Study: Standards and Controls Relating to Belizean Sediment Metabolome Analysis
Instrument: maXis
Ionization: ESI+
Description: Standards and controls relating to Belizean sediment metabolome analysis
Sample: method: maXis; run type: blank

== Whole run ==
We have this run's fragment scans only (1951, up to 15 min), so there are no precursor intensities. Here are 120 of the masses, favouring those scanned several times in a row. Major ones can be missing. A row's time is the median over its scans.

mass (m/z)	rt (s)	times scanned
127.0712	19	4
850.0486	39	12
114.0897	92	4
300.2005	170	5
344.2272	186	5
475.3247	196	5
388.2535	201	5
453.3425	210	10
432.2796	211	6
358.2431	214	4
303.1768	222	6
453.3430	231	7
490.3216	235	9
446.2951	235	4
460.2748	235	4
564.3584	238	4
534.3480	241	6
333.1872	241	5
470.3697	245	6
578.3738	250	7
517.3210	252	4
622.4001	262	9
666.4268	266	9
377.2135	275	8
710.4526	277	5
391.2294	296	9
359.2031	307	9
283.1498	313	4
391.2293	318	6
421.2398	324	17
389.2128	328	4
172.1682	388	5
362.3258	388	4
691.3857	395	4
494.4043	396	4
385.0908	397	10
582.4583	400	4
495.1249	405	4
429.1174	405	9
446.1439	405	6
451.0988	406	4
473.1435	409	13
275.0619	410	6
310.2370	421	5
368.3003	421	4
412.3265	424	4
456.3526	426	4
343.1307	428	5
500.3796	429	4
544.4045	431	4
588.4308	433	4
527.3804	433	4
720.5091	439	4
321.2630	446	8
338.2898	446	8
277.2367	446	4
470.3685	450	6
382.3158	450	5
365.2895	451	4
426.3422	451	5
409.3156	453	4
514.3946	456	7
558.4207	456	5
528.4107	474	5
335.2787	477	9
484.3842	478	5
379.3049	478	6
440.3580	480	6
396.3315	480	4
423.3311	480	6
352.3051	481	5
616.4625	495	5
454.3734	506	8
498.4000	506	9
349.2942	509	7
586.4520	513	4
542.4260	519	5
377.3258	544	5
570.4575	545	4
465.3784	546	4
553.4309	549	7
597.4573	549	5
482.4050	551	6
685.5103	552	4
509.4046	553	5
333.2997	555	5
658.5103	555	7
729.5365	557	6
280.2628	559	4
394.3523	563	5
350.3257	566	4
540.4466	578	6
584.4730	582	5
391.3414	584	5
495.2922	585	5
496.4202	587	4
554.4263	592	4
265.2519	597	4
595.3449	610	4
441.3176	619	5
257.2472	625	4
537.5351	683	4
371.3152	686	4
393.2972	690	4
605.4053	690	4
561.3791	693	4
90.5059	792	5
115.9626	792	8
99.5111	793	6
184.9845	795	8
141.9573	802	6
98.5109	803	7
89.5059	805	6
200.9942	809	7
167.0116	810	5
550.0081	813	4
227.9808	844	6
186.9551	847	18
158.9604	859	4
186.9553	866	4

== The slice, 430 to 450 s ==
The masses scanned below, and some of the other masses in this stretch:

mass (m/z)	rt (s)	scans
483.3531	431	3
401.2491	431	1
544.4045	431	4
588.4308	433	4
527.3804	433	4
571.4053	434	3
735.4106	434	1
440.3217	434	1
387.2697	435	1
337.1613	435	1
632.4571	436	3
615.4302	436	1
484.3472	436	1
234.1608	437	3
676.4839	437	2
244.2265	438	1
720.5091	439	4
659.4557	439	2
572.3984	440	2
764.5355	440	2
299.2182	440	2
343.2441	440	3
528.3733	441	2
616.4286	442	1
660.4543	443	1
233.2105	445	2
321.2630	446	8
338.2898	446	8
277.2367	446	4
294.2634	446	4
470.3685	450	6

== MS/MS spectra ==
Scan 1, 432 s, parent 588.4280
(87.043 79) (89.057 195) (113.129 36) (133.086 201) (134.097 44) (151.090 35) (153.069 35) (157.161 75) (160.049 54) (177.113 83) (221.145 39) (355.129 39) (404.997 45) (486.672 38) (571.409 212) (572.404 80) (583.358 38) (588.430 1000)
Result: By mass alone: 160.049 C8H6N3O+, 133.086 C6H13O3+, 87.043 C4H7O2+.

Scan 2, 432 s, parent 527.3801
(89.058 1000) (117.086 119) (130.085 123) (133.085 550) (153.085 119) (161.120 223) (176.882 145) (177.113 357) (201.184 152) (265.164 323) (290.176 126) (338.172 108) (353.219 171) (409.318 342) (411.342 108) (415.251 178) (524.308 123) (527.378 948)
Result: By mass alone: 133.085 C6H13O3+, 130.085 C6H12NO2+, 89.058 C4H9O2+.

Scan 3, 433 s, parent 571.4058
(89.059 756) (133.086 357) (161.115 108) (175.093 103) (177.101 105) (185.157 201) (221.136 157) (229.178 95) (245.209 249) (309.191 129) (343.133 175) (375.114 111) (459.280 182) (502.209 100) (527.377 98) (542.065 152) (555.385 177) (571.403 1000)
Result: By mass alone: 89.059 C4H9O2+.

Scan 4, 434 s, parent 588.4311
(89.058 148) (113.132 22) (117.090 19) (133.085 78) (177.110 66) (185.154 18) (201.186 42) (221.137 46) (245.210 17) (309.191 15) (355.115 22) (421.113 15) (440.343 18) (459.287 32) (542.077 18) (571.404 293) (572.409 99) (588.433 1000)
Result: By mass alone: 133.085 C6H13O3+, 117.090 C6H13O2+, 113.132 C8H17+, 89.058 C4H9O2+.

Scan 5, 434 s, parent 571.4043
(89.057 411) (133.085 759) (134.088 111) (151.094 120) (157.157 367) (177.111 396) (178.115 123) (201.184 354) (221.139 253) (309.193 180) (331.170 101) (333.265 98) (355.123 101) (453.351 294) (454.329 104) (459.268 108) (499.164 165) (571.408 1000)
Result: By mass alone: 133.085 C6H13O3+.

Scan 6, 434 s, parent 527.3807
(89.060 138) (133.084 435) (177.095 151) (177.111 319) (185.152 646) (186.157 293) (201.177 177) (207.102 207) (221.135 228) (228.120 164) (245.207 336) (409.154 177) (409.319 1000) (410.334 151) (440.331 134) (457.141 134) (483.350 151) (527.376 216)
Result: By mass alone: 89.060 C4H9O2+.

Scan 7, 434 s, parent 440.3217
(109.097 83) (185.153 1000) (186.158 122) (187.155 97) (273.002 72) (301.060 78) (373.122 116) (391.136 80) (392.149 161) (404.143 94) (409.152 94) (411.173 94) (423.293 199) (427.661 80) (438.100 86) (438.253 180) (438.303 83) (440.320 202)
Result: Mass differences fit NH3 to 423.293.

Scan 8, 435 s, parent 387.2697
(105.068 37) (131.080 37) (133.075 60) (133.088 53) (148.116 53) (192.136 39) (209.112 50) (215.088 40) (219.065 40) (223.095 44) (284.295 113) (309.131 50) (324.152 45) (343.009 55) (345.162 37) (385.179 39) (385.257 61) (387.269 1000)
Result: By mass alone: 133.075 C8H9N2+, 131.080 C5H11N2O2+.

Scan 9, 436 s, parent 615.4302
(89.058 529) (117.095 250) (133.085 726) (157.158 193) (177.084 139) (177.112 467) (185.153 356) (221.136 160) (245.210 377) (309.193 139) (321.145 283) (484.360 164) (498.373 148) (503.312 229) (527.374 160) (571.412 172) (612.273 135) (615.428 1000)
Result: By mass alone: 157.158 C10H21O+, 133.085 C6H13O3+.

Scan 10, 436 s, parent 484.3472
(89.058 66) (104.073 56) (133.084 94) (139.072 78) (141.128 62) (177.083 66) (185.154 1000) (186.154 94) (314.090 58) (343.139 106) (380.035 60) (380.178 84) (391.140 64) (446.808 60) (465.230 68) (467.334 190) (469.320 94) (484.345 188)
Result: Best ion formula, uncertain: C23H50NO9+. The call may need more than this one scan.

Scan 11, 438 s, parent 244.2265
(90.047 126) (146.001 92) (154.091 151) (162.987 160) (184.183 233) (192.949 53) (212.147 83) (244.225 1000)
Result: Best ion formula, uncertain: C14H30NO2+.

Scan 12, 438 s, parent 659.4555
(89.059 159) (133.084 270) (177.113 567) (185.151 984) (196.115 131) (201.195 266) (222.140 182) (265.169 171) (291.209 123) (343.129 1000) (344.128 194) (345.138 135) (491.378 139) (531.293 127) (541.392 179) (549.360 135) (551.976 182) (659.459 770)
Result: By mass alone: 89.059 C4H9O2+.

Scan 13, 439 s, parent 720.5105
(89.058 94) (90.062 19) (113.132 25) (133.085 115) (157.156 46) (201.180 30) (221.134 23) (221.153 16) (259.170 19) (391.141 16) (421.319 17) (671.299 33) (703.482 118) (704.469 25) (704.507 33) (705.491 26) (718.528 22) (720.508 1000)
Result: Mass differences fit NH3 to 703.482. By mass alone: 113.132 C8H17+.

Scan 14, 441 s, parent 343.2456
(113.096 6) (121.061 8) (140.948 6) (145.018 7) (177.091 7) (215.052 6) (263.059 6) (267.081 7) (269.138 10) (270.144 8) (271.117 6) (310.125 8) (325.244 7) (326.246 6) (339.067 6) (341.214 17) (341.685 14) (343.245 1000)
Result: Composition C17H36NaO5+; not identified further. Another ion of the same compound would help confirm this.

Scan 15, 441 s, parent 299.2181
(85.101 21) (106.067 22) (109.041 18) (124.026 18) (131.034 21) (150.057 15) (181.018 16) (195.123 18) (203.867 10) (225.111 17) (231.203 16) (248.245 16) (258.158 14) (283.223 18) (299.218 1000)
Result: Best ion formula, uncertain: C15H32NaO4+. Another ion of the same compound would help confirm this.

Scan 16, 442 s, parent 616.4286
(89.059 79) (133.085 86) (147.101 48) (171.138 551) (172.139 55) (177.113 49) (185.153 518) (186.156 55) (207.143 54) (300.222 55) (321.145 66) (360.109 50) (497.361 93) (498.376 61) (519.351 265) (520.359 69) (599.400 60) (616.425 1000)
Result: Mass differences fit NH3 to 599.400. By mass alone: 147.101 C7H15O3+, 89.059 C4H9O2+.

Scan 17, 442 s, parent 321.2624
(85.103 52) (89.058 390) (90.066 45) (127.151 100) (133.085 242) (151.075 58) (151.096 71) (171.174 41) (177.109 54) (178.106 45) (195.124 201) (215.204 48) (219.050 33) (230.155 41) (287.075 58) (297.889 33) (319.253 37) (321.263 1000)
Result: Composition C17H37O5+; not identified further. This scan alone may not settle the call.

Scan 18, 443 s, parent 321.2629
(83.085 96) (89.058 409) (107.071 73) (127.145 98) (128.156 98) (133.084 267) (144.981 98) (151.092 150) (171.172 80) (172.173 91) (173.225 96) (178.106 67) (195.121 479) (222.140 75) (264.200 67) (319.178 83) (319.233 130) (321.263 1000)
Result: Likely formula C17H36O5 ([M+H]+, ion C17H37O5+).

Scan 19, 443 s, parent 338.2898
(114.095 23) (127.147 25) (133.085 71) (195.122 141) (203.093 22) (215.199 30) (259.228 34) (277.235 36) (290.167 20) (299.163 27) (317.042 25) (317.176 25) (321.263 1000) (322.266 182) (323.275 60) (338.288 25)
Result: Comes out with scan 18, and the two masses fit one molecule, C17H36O5, as [M+H]+ there and [M+NH4]+ here. So this ion is probably C17H40NO5+.

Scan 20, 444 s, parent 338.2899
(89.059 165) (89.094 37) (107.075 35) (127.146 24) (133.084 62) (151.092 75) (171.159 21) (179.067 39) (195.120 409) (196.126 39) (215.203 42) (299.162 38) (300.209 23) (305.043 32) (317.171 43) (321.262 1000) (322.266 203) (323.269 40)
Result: Elutes with scan 18, and the two masses fit one molecule, C17H36O5, as [M+H]+ there and [M+NH4]+ here. The ion is then C17H40NO5+.

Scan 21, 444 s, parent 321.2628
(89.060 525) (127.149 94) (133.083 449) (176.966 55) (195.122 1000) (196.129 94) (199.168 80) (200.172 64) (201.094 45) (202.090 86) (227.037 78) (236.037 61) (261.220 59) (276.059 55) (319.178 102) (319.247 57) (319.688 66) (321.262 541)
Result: Likely formula C17H36O5 ([M+H]+, ion C17H37O5+). Likely class: Organooxygen compounds. This scan alone may not settle the call.
Ranked candidates for C17H36O5 [M+H]+:
2-[2-[2-(2-nonoxyethoxy)ethoxy]ethoxy]ethanol, CCCCCCCCCOCCOCCOCCOCCO 0.37
2-[2-[2-[2-(3-methyloctoxy)ethoxy]ethoxy]ethoxy]ethanol, CCCCCC(C)CCOCCOCCOCCOCCO 0.05
2-[2-[2-(2-nonan-5-yloxyethoxy)ethoxy]ethoxy]ethanol, CCCCC(CCCC)OCCOCCOCCOCCO 0.04
2-[2-[2-[2-(2-methyloctoxy)ethoxy]ethoxy]ethoxy]ethanol, CCCCCCC(C)COCCOCCOCCOCCO 0.04
2-[2-[2-(2-nonan-4-yloxyethoxy)ethoxy]ethoxy]ethanol, CCCCCC(CCC)OCCOCCOCCOCCO 0.03
none of these 0.47

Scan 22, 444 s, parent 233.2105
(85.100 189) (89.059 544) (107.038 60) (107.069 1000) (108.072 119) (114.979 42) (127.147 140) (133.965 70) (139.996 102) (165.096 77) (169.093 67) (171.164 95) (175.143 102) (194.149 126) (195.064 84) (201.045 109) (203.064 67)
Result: Best ion formula, uncertain: C13H29O3+. The call may need more than this one scan.
Ranked candidates for C13H28O3 [M+H]+:
2-(2-nonoxyethoxy)ethanol, CCCCCCCCCOCCOCCO 0.19
2-[2-(7-methyloctoxy)ethoxy]ethanol, CC(C)CCCCCCOCCOCCO 0.07
none of these 0.74

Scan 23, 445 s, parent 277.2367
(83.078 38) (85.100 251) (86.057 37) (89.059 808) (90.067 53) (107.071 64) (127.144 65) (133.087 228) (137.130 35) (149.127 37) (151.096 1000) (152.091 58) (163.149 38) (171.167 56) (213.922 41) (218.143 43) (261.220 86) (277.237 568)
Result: Candidate ion formulas, none certain: C15H33O4+ 0.58. The first would be C15H32O4 as [M+H]+. By mass alone: 89.059 C4H9O2+, 85.100 C6H13+.

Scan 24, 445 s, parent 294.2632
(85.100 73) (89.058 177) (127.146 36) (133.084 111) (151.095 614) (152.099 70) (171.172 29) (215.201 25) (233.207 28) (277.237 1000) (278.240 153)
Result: Best ion formula, uncertain: C15H36NO4+. Another ion of the same compound would help confirm this.

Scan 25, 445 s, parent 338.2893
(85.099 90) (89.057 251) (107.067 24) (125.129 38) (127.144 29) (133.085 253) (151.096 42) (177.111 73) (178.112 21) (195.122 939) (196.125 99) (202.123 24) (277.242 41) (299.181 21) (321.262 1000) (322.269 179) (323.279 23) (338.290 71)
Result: Comes out with scan 18, and the two masses fit one molecule, C17H36O5, as [M+H]+ there and [M+NH4]+ here. So this ion is probably C17H40NO5+.

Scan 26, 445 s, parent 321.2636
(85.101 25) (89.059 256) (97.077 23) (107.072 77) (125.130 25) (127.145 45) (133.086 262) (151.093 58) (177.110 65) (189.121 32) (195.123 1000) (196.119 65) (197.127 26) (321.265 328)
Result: Composition C17H37O5+; not identified further. This scan alone may not settle the call.

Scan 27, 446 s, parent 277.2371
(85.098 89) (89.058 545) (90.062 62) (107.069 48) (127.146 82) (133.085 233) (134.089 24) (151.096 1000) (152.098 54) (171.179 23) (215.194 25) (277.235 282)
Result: Likely formula C15H32O4 ([M+H]+, ion C15H33O4+). This scan alone may not settle the call.
Ranked candidates for C15H32O4 [M+H]+:
2-[2-(2-nonoxyethoxy)ethoxy]ethanol, CCCCCCCCCOCCOCCOCCO 0.36
none of these 0.64

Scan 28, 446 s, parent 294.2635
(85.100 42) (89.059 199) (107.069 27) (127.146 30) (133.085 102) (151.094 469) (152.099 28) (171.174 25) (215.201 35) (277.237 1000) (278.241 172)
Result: Comes out with scan 27, and the two masses fit one molecule, C15H32O4, as [M+H]+ there and [M+NH4]+ here. The ion is then C15H36NO4+.

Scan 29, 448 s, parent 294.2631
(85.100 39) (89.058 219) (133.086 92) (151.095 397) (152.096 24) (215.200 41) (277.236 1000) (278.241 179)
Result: Comes out with scan 27, and the two masses fit one molecule, C15H32O4, as [M+H]+ there and [M+NH4]+ here. The ion is then C15H36NO4+.
Ranked candidates for C15H32O4 [M+NH4]+:
2-[2-(2-nonoxyethoxy)ethoxy]ethanol, CCCCCCCCCOCCOCCOCCO 0.43
2-[2-[2-(6-methyloctoxy)ethoxy]ethoxy]ethanol, CCC(C)CCCCCOCCOCCOCCO 0.03
none of these 0.54

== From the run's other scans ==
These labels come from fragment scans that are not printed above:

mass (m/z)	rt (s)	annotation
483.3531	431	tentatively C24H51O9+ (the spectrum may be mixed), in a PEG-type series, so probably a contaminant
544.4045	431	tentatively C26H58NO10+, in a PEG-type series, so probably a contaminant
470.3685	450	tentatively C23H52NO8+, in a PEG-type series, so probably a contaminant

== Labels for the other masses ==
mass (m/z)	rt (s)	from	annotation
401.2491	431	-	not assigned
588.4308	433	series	probably a PEG-type polymer or detergent, one of a series with steps of C2H4O
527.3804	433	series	probably a PEG-type polymer or detergent, one of a series with steps of C2H4O
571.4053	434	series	probably a PEG-type polymer or detergent, one of a series with steps of C2H4O
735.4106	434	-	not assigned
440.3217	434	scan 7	not assigned
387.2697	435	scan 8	not assigned
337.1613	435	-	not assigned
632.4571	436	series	probably a PEG-type polymer or detergent, one of a series with steps of C2H4O
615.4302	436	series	probably a PEG-type polymer or detergent, one of a series with steps of C2H4O
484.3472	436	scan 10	tentatively C23H50NO9+
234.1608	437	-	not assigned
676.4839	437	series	probably a PEG-type polymer or detergent, one of a series with steps of C2H4O
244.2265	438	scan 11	tentatively C14H30NO2+
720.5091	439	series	probably a PEG-type polymer or detergent, one of a series with steps of C2H4O
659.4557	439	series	probably a PEG-type polymer or detergent, one of a series with steps of C2H4O
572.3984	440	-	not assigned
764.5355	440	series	probably a PEG-type polymer or detergent, one of a series with steps of C2H4O
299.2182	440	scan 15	tentatively C15H32NaO4+
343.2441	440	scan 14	probably C17H36NaO5+
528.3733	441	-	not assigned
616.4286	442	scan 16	not assigned
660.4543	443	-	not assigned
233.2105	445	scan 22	tentatively C13H29O3+, in a PEG-type series, so probably a contaminant
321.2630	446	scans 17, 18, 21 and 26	probably C17H36O5 [M+H]+, in a PEG-type series, so probably a contaminant
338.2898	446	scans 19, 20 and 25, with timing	probably [M+NH4]+ of the molecule that gives 321.2630 (C17H36O5), in a PEG-type series, so probably a contaminant
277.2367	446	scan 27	probably C15H32O4 [M+H]+, in a PEG-type series, so probably a contaminant
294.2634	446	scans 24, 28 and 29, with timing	probably [M+NH4]+ of the molecule that gives 277.2367 (C15H32O4), in a PEG-type series, so probably a contaminant

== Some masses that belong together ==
- At 446 s, 2 masses probably come from one molecule, C17H36O5, in a PEG-type series, so probably a contaminant: 321.2630 [M+H]+ and 338.2898 [M+NH4]+.
- At 446 s, 2 masses probably come from one molecule, C15H32O4, in a PEG-type series, so probably a contaminant: 277.2367 [M+H]+ and 294.2634 [M+NH4]+.